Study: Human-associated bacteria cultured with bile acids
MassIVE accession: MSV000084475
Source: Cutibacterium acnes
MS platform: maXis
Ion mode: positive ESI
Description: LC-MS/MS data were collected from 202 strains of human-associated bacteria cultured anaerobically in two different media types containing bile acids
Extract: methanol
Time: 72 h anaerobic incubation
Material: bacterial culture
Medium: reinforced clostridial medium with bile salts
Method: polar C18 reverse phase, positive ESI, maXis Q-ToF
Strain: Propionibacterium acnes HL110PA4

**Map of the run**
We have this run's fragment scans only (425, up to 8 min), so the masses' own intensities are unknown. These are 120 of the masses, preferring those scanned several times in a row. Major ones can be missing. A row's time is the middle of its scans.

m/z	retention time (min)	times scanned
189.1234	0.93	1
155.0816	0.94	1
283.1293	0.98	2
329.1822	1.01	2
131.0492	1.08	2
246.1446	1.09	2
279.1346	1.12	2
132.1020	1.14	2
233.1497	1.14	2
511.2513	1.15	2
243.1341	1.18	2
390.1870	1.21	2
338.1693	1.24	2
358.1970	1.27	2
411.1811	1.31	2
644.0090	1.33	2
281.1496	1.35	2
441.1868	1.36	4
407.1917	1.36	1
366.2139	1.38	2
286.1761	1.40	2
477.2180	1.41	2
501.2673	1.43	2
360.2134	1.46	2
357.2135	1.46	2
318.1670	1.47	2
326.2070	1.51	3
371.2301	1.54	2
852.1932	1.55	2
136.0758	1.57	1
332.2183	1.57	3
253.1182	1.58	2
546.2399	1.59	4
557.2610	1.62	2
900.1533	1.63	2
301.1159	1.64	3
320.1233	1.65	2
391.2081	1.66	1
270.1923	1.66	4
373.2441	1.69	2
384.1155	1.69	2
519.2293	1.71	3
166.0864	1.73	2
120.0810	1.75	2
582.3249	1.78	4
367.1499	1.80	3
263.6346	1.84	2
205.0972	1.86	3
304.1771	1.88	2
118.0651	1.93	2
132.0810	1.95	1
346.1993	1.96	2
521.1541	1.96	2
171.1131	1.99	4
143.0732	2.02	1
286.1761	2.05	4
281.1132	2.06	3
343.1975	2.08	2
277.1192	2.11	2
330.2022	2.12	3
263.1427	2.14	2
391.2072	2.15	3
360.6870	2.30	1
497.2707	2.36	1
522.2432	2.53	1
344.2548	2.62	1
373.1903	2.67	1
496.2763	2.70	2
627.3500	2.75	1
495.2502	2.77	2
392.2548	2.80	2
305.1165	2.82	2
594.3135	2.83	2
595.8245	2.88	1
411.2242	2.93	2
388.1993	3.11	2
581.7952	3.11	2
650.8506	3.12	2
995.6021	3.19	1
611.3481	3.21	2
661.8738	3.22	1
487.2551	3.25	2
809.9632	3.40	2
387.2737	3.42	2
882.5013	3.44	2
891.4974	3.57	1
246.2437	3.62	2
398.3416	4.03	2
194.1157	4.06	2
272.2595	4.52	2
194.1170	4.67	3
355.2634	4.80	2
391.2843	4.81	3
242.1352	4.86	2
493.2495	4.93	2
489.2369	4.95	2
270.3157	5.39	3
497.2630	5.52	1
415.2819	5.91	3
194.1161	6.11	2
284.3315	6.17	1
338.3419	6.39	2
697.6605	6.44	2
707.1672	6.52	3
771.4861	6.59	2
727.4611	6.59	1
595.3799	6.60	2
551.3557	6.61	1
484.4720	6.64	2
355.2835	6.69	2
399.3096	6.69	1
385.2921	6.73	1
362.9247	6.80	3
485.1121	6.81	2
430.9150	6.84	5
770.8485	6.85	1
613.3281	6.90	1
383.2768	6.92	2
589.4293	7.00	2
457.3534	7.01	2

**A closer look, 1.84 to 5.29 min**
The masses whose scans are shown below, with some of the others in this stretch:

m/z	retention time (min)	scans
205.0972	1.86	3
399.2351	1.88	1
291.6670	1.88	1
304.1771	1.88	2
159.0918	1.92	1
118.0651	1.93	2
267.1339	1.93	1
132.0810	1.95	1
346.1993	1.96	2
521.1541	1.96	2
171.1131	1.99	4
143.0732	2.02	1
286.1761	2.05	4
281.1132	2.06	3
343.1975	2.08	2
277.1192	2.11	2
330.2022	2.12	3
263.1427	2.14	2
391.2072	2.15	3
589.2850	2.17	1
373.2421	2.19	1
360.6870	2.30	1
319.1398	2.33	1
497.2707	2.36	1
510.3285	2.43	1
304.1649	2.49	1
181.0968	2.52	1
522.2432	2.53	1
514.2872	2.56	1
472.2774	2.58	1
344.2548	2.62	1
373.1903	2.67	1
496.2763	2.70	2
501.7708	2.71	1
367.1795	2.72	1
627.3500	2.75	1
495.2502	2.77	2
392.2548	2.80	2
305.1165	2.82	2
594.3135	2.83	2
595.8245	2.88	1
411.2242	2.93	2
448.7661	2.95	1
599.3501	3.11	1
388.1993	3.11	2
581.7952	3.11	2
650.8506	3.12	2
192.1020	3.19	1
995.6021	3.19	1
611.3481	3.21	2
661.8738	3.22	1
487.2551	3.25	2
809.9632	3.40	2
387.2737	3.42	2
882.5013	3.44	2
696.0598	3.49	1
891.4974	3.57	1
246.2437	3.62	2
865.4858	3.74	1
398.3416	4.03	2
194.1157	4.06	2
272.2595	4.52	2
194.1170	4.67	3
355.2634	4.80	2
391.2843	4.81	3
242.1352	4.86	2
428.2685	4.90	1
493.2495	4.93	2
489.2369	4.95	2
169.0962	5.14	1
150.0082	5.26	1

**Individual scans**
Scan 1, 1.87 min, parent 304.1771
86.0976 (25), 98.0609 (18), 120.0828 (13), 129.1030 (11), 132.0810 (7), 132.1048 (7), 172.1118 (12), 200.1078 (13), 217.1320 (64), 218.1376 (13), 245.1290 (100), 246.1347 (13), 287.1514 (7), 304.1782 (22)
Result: Likely N=C(N)NCCCC1NC(=O)C(Cc2ccccc2)NC1=O or a close isomer (C15H21N5O2, [M+H]+). Likely class: Carboxylic acids and derivatives.
Annotated peaks: 98.0609 = C5H8NO+; 129.1030 = C6H13N2O+; 132.0810 = C9H10N+; 172.1118 = C12H14N+; 200.1078 = C13H14NO+; 217.1320 = C11H15N5+•; 245.1290 = C14H17N2O2+ (loss of CH5N3); 287.1514 = C15H19N4O2+ (loss of NH3); 304.1782 = C15H22N5O2+ precursor

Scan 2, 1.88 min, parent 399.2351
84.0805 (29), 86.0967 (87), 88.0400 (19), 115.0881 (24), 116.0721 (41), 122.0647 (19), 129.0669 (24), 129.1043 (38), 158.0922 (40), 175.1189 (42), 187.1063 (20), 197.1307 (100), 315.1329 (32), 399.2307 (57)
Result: By mass alone: 158.0922 C6H12N3O2+, 88.0400 C3H6NO2+, 86.0967 C5H12N+, 84.0805 C5H10N+. Often a marker: 86.0967 (leucine or isoleucine immonium), 84.0805 (lysine or pipecolate immonium); isomers are possible.

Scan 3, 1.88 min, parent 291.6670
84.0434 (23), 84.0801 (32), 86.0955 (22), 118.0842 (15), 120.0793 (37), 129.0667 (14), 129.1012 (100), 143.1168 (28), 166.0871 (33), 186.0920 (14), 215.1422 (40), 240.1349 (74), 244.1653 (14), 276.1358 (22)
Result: By mass alone: 86.0955 C5H12N+, 84.0801 C5H10N+. Often a marker: 86.0955 (leucine or isoleucine immonium), 84.0801 (lysine or pipecolate immonium); isomers are possible.

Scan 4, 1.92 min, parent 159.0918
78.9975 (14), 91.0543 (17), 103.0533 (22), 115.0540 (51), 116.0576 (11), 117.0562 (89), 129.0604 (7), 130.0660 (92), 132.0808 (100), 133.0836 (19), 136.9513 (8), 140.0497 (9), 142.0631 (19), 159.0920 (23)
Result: C10H11N2+; most likely C10H10N2 as [M+H]+. No structure assigned. Likely class: Indoles and derivatives. A better scan would help confirm this.
Annotated peaks: 91.0543 = C7H7+ (loss of C3H4N2); 103.0533 = C8H7+ (loss of C2H4N2); 115.0540 = C9H7+ (loss of CH4N2); 130.0660 = C9H8N+ (loss of CH3N); 132.0808 = C9H10N+ (loss of HCN); 159.0920 = C10H11N2+ precursor
Structure candidates for C10H10N2 [M+H]+, most likely first: 1,2,3,4-tetrahydropyrrolo[2,3-b]indole, c1ccc2c3c([nH]c2c1)NCC3: 35%; 3-(aziridin-2-yl)-1H-indole, c1ccc2c(C3CN3)c[nH]c2c1: 13%; 2-(1H-indol-3-yl)ethanimine, N=CCc1c[nH]c2ccccc12: 7%; none of these: 45%

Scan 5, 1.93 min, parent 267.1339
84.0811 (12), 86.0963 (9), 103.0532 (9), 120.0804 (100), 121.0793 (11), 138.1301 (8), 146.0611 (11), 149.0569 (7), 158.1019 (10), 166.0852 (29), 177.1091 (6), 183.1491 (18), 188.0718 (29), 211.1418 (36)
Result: C13H19N2O4+; most likely C13H18N2O4 as [M+H]+. No structure assigned. Likely class: Carboxylic acids and derivatives.
Annotated peaks: 84.0811 = C5H10N+; 86.0963 = C5H12N+; 120.0804 = C8H10N+; 146.0611 = C9H8NO+; 183.1491 = C10H19N2O+ (loss of C3O3); 188.0718 = C11H10NO2+

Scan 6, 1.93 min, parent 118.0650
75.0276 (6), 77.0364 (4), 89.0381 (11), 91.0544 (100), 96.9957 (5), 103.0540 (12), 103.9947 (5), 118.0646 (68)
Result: The ion is C8H8N+. A better scan would help confirm this.
Annotated peaks: 89.0381 = C7H5+ (loss of CH3N); 91.0544 = C7H7+ (loss of HCN); 118.0646 = C8H8N+ precursor

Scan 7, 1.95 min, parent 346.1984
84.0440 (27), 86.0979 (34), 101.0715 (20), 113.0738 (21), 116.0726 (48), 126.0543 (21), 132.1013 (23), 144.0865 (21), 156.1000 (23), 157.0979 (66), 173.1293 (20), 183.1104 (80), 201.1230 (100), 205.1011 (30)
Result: C15H28N3O6+; most likely C15H27N3O6 as [M+H]+. No structure assigned.

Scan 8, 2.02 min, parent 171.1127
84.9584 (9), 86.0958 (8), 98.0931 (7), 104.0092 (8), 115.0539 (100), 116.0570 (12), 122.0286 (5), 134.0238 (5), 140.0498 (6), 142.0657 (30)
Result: Ion formula probably C8H15N2O2+. Much of the strong signal is not assigned to this ion.

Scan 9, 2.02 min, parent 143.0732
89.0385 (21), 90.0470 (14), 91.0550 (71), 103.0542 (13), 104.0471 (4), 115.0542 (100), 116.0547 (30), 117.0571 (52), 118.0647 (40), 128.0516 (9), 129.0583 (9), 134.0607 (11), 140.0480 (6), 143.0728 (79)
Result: By mass alone: 115.0542 C9H7+, 103.0542 C8H7+, 91.0550 C7H7+, 89.0385 C7H5+. Often a marker: 91.0550 (benzyl or tropylium); isomers are possible.

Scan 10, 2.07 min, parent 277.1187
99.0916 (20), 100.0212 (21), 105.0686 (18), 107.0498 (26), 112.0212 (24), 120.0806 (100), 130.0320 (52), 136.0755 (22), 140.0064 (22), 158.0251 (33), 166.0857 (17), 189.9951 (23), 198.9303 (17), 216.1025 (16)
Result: Ion formula probably C14H17N2O4+. Much of the strong signal is not assigned to this ion.

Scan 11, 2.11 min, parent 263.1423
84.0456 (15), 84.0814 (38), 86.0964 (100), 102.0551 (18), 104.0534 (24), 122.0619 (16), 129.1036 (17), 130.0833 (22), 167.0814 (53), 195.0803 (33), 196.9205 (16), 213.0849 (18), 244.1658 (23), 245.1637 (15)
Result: Ion formula probably C11H23N2O3S+. Likely class: Carboxylic acids and derivatives.
Annotated peaks: 84.0814 = C5H10N+; 86.0964 = C5H12N+; 102.0551 = C4H8NO2+; 104.0534 = C4H10NS+; 167.0814 = C8H11N2O2+; 195.0803 = C6H15N2O3S+ (loss of C5H8)
Structure candidates for C11H22N2O3S [M+H]+, most likely first: methionylisoleucine, CCC(C)C(NC(=O)C(N)CCSC)C(=O)O: 6%; CSCCC(NC(=O)CNCC(C)C)C(=O)O (in silico): 6%; Leu-met, CSCCC(NC(=O)C(N)CC(C)C)C(=O)O: 6%; none of these: 82%

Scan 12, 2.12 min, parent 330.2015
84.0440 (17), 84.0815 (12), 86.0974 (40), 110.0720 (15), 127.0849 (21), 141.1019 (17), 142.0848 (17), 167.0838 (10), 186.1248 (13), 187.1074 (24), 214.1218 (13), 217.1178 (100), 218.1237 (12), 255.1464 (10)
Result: Ion formula probably C15H28N3O5+. A better scan would help confirm this.
Annotated peaks: 84.0440 = C4H6NO+; 84.0815 = C5H10N+; 86.0974 = C5H12N+; 110.0720 = C5H8N3+; 141.1019 = C7H13N2O+; 187.1074 = C8H15N2O3+; 214.1218 = C14H16NO+; 217.1178 = C9H17N2O4+; 255.1464 = C13H21NO4+•
Structure candidates for C15H27N3O5 [M+H]+, most likely first: Ile-Thr-Pro, CCC(C)C(N)C(=O)NC(C(=O)N1CCCC1C(=O)O)C(C)O: 10%; Leu-Pro-Thr, CC(C)CC(N)C(=O)N1CCCC1C(=O)NC(C(=O)O)C(C)O: 7%; Leu-Thr-Pro, CC(C)CC(N)C(=O)NC(C(=O)N1CCCC1C(=O)O)C(C)O: 4%; Ile-Pro-Thr, CCC(C)C(N)C(=O)N1CCCC1C(=O)NC(C(=O)O)C(C)O: 3%; none of these: 76%

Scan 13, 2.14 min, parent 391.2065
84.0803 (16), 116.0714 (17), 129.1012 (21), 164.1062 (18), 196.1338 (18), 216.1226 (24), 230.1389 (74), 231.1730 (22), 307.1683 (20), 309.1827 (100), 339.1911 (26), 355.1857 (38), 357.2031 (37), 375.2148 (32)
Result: C17H31N2O8+; most likely C17H30N2O8 as [M+H]+. No structure assigned. A better scan would help confirm this.
Annotated peaks: 84.0803 = C5H10N+; 116.0714 = C5H10NO2+; 164.1062 = C10H14NO+; 196.1338 = C11H18NO2+; 216.1226 = C10H18NO4+; 230.1389 = C11H20NO4+; 309.1827 = C16H25N2O4+; 355.1857 = C17H27N2O6+ (loss of 2 H2O)
Structure candidates for C17H30N2O8 [M+H]+, most likely first: CC(C)CC(NCC(=O)C(O)C(O)C(O)CO)C(=O)N1CCCC1C(=O)O (in silico): 13%; none of these: 87%

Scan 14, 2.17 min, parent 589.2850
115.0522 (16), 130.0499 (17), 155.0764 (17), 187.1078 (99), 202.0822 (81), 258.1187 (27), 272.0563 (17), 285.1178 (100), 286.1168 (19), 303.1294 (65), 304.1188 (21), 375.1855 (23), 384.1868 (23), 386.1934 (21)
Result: By mass alone: 130.0499 C5H8NO3+.

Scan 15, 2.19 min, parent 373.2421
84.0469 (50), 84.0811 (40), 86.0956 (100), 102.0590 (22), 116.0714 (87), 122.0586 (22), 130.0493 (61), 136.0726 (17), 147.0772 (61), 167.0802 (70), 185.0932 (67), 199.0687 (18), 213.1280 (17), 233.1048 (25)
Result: Ion formula probably C17H33N4O5+. A better scan would help confirm this.
Annotated peaks: 84.0811 = C5H10N+; 86.0956 = C5H12N+; 116.0714 = C5H10NO2+; 122.0586 = C5H6N4+•; 130.0493 = C5H8NO3+; 136.0726 = C3H10N3O3+; 147.0772 = C5H11N2O3+; 213.1280 = C15H17O+
Structure candidates for C17H32N4O5 [M+H]+, most likely first: Ile-Ile-Gln, CCC(C)C(N)C(=O)NC(C(=O)NC(CCC(N)=O)C(=O)O)C(C)CC: 15%; Leu-Ile-Gln, CCC(C)C(NC(=O)C(N)CC(C)C)C(=O)NC(CCC(N)=O)C(=O)O: 7%; Leu-Leu-Gln, CC(C)CC(N)C(=O)NC(CC(C)C)C(=O)NC(CCC(N)=O)C(=O)O: 7%; Ile-Leu-Gln, CCC(C)C(N)C(=O)NC(CC(C)C)C(=O)NC(CCC(N)=O)C(=O)O: 4%; none of these: 67%

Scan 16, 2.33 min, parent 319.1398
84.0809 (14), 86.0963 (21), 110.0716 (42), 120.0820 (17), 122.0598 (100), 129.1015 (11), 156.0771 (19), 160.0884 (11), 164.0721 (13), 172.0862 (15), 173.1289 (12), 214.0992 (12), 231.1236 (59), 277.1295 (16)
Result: C15H19N4O4+; most likely C15H18N4O4 as [M+H]+. No structure assigned. Likely class: Carboxylic acids and derivatives.
Annotated peaks: 84.0809 = C5H10N+; 86.0963 = C5H12N+; 110.0716 = C5H8N3+; 122.0598 = C7H8NO+; 129.1015 = C6H13N2O+; 156.0771 = C6H10N3O2+; 160.0884 = C11H12O+•; 172.0862 = C10H10N3+; 231.1236 = C12H15N4O+ (loss of C3H4O3); 277.1295 = C13H17N4O3+ (loss of C2H2O)

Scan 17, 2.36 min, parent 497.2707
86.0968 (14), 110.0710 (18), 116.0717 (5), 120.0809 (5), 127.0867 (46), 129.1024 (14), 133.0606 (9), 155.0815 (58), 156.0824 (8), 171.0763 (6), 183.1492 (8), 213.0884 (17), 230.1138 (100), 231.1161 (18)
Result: Tentatively CCC(C)C(NC(=O)C1CCCN1C(=O)CN)C(=O)N1CCCC1C(=O)NC(CC(N)=O)C(=O)O or a related isomer (C22H36N6O7, [M+H]+). Likely class: Polypeptides.
Annotated peaks: 86.0968 = C5H12N+; 110.0710 = C5H8N3+; 120.0809 = C8H10N+; 127.0867 = C6H11N2O+; 129.1024 = C6H13N2O+; 133.0606 = C4H9N2O3+; 155.0815 = C7H11N2O2+; 171.0763 = C7H11N2O3+; 183.1492 = C10H19N2O+; 213.0884 = C10H9N6+; 230.1138 = C9H16N3O4+

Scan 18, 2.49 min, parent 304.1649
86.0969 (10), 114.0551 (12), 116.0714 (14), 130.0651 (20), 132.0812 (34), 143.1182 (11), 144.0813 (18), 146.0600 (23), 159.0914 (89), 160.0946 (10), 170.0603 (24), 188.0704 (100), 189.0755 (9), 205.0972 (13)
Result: Tentatively Val-trp, CC(C)C(N)C(=O)NC(Cc1c[nH]c2ccccc12)C(=O)O or a related isomer (C16H21N3O3, [M+H]+). Likely class: Carboxylic acids and derivatives.
Annotated peaks: 86.0969 = C5H12N+; 114.0551 = C5H8NO2+; 116.0714 = C5H10NO2+; 130.0651 = C9H8N+; 132.0812 = C9H10N+; 143.1182 = C7H15N2O+; 144.0813 = C10H10N+; 146.0600 = C9H8NO+; 159.0914 = C10H11N2+; 170.0603 = C11H8NO+; 188.0704 = C11H10NO2+; 205.0972 = C11H13N2O2+ (loss of C5H9NO)

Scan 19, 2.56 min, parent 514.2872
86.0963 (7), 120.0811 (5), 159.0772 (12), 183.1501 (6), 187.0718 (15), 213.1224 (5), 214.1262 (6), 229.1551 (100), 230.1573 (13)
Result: Ion formula probably C23H40N5O8+.
Annotated peaks: 86.0963 = C5H12N+; 120.0811 = C8H10N+; 159.0772 = C6H11N2O3+; 183.1501 = C10H19N2O+; 187.0718 = C7H11N2O4+; 213.1224 = C10H17N2O3+; 229.1551 = C11H21N2O3+

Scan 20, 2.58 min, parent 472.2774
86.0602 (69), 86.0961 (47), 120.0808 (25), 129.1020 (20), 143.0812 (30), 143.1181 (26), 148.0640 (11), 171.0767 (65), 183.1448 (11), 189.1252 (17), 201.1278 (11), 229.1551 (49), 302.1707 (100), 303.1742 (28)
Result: C21H38N5O7+; most likely C21H37N5O7 as [M+H]+. No structure assigned. Likely class: Carboxylic acids and derivatives. A better scan would help confirm this.
Annotated peaks: 86.0602 = C4H8NO+; 86.0961 = C5H12N+; 120.0808 = C8H10N+; 129.1020 = C6H13N2O+; 143.0812 = C6H11N2O2+; 143.1181 = C7H15N2O+; 148.0640 = C8H8N2O+•; 171.0767 = C7H11N2O3+; 189.1252 = C11H15N3+•; 201.1278 = C14H17O+; 229.1551 = C11H21N2O3+; 302.1707 = C13H24N3O5+

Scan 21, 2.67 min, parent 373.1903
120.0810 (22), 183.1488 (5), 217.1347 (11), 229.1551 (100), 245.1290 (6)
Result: By mass alone: 120.0810 C8H10N+. Often a marker: 120.0810 (phenylalanine immonium); isomers are possible. Formula candidates: C16H29N4O4S+, score 0.14.

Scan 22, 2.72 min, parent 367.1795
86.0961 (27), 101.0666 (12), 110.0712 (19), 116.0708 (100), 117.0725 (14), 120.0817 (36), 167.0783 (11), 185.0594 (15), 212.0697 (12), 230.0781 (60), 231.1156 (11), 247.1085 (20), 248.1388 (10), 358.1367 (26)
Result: By mass alone: 120.0817 C8H10N+, 116.0708 C5H10NO2+, 86.0961 C5H12N+. Often a marker: 120.0817 (phenylalanine immonium); isomers are possible.

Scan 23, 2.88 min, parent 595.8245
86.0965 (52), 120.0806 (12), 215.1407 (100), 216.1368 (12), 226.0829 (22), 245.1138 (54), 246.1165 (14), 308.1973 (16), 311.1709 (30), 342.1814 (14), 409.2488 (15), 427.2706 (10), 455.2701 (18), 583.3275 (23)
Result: By mass alone: 120.0806 C8H10N+, 86.0965 C5H12N+. Often a marker: 86.0965 (leucine or isoleucine immonium); isomers are possible.

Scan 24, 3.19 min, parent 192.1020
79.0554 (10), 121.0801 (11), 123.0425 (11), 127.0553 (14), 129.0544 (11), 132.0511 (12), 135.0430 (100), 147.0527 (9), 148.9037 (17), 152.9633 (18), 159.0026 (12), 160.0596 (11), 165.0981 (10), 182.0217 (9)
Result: The ion is C11H14NO2+.

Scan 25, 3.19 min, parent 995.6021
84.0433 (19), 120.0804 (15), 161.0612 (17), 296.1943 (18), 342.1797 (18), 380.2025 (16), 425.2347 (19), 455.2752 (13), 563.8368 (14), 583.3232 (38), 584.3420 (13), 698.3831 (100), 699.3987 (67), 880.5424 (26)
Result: By mass alone: 120.0804 C8H10N+.

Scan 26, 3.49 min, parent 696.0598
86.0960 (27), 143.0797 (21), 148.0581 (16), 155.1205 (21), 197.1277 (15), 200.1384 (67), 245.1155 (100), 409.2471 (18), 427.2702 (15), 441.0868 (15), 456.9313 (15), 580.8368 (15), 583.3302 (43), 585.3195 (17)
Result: By mass alone: 86.0960 C5H12N+. Often a marker: 86.0960 (leucine or isoleucine immonium); isomers are possible.

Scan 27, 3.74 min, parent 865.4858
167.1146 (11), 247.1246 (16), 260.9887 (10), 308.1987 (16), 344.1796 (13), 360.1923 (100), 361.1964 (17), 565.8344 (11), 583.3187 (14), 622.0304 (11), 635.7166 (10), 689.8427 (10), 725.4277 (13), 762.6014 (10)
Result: No annotation.

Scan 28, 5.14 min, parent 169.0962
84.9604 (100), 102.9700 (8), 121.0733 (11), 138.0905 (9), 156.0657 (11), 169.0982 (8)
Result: Ion formula probably C8H13N2O2+. A better scan would help confirm this. Much of the strong signal is not assigned to this ion.

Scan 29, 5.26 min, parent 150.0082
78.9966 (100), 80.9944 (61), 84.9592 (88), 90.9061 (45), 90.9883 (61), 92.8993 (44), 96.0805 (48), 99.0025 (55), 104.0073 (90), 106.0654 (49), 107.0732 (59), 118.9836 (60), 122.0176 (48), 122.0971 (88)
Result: No confident match or formula.

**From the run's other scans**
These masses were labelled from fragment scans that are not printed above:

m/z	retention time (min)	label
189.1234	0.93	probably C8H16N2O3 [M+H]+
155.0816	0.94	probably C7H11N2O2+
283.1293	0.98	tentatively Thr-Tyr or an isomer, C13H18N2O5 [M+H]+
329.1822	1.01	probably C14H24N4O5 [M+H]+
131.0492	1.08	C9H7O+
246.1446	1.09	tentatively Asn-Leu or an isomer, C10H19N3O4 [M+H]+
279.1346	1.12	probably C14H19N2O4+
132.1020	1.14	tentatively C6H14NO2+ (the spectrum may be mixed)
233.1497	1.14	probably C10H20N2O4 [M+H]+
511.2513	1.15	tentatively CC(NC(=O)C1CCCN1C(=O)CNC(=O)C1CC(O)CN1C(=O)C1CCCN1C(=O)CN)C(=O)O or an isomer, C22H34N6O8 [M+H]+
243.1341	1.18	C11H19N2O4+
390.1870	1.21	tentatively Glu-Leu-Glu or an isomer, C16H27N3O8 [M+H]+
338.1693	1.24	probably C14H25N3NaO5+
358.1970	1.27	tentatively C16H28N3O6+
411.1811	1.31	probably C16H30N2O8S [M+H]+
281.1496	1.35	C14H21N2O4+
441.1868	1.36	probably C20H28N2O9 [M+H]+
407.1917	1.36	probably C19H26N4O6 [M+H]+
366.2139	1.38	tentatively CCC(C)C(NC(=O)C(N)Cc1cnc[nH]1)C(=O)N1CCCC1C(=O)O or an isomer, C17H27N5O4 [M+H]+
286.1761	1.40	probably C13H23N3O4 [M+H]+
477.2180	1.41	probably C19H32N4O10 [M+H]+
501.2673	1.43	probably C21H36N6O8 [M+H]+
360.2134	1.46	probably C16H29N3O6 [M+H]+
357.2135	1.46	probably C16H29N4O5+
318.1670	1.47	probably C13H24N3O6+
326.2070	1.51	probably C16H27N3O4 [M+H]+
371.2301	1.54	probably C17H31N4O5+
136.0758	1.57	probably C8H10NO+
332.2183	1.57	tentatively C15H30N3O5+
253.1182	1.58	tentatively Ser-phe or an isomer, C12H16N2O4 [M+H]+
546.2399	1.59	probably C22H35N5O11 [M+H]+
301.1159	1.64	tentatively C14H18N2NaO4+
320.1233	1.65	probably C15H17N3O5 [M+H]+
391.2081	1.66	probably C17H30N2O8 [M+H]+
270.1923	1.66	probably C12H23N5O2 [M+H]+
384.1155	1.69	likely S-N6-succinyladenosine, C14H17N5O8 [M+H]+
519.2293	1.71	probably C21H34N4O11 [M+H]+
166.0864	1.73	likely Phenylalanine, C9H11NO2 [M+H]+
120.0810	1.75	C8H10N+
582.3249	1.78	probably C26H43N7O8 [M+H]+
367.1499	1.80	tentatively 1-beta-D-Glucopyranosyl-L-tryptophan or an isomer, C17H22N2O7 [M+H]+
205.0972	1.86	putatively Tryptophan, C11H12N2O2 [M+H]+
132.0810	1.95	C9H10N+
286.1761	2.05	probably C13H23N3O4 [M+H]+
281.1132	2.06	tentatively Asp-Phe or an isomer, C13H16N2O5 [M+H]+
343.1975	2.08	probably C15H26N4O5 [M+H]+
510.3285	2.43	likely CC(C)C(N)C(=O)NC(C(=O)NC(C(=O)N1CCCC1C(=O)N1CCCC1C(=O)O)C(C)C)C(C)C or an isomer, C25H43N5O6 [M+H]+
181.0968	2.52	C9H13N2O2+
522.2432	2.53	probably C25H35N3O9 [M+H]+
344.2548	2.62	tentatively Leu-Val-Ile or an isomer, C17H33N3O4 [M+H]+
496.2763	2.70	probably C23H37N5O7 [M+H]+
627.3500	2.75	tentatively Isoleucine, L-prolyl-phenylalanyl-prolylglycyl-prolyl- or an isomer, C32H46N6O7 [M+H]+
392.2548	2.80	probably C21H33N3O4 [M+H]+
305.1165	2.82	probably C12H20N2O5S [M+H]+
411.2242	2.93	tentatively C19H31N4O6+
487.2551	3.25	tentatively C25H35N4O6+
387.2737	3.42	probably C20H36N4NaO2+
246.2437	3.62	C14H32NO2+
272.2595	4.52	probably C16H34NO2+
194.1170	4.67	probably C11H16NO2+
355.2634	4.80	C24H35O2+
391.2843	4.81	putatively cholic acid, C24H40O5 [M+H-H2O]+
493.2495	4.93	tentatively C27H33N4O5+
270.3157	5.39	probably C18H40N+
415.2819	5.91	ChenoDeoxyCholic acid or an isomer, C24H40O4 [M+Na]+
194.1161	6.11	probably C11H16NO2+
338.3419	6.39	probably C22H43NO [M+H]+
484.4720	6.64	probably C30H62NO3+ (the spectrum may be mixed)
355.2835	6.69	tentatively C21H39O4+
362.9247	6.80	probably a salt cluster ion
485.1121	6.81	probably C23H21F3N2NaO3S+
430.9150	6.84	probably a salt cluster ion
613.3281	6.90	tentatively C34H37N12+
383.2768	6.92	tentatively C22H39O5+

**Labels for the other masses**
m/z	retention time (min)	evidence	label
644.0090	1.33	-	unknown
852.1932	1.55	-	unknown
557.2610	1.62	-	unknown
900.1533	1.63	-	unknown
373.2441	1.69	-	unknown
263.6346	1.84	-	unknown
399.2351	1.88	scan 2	unknown
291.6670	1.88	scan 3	unknown
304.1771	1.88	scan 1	likely N=C(N)NCCCC1NC(=O)C(Cc2ccccc2)NC1=O or an isomer, C15H21N5O2 [M+H]+
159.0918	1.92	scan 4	probably C10H10N2 [M+H]+
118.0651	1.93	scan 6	probably C8H8N+
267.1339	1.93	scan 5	probably C13H18N2O4 [M+H]+
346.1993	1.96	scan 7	probably C15H27N3O6 [M+H]+
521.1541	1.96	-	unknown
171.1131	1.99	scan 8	tentatively C8H15N2O2+ (the spectrum may be mixed)
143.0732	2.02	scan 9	unknown
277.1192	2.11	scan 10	tentatively C14H17N2O4+ (the spectrum may be mixed)
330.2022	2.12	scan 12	tentatively C15H28N3O5+
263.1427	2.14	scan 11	tentatively C11H23N2O3S+
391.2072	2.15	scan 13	probably C17H30N2O8 [M+H]+
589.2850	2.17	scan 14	unknown
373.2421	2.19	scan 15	tentatively C17H33N4O5+
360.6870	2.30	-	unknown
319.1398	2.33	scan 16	probably C15H18N4O4 [M+H]+
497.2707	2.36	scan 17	tentatively CCC(C)C(NC(=O)C1CCCN1C(=O)CN)C(=O)N1CCCC1C(=O)NC(CC(N)=O)C(=O)O or an isomer, C22H36N6O7 [M+H]+
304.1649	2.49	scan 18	tentatively Val-trp or an isomer, C16H21N3O3 [M+H]+
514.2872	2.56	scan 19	tentatively C23H40N5O8+
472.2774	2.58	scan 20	probably C21H37N5O7 [M+H]+
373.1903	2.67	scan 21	unknown
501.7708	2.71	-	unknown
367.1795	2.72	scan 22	unknown
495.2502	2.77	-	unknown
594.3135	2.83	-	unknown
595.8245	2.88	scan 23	unknown
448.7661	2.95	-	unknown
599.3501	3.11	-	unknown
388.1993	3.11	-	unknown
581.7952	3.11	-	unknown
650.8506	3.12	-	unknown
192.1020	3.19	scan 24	probably C11H14NO2+
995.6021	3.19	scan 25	unknown
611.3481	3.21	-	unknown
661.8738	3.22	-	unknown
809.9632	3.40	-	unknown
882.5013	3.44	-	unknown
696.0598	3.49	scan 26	unknown
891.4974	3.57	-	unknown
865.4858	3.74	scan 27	unknown
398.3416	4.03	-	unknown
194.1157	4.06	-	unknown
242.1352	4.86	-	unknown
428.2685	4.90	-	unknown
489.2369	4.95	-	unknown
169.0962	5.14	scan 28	tentatively C8H13N2O2+ (the spectrum may be mixed)
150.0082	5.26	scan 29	unknown
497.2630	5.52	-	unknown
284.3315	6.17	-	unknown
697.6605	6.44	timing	probably [2M+Na]+ of the molecule that gives 338.3419 (C22H43NO)
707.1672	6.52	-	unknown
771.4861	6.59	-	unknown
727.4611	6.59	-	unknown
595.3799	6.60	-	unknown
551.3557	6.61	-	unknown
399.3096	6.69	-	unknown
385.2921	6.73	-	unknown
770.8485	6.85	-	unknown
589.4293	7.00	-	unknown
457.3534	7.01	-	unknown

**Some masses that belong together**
- At 6.39 min, 2 masses probably come from one molecule, C22H43NO: 338.3419 [M+H]+ and 697.6605 [2M+Na]+.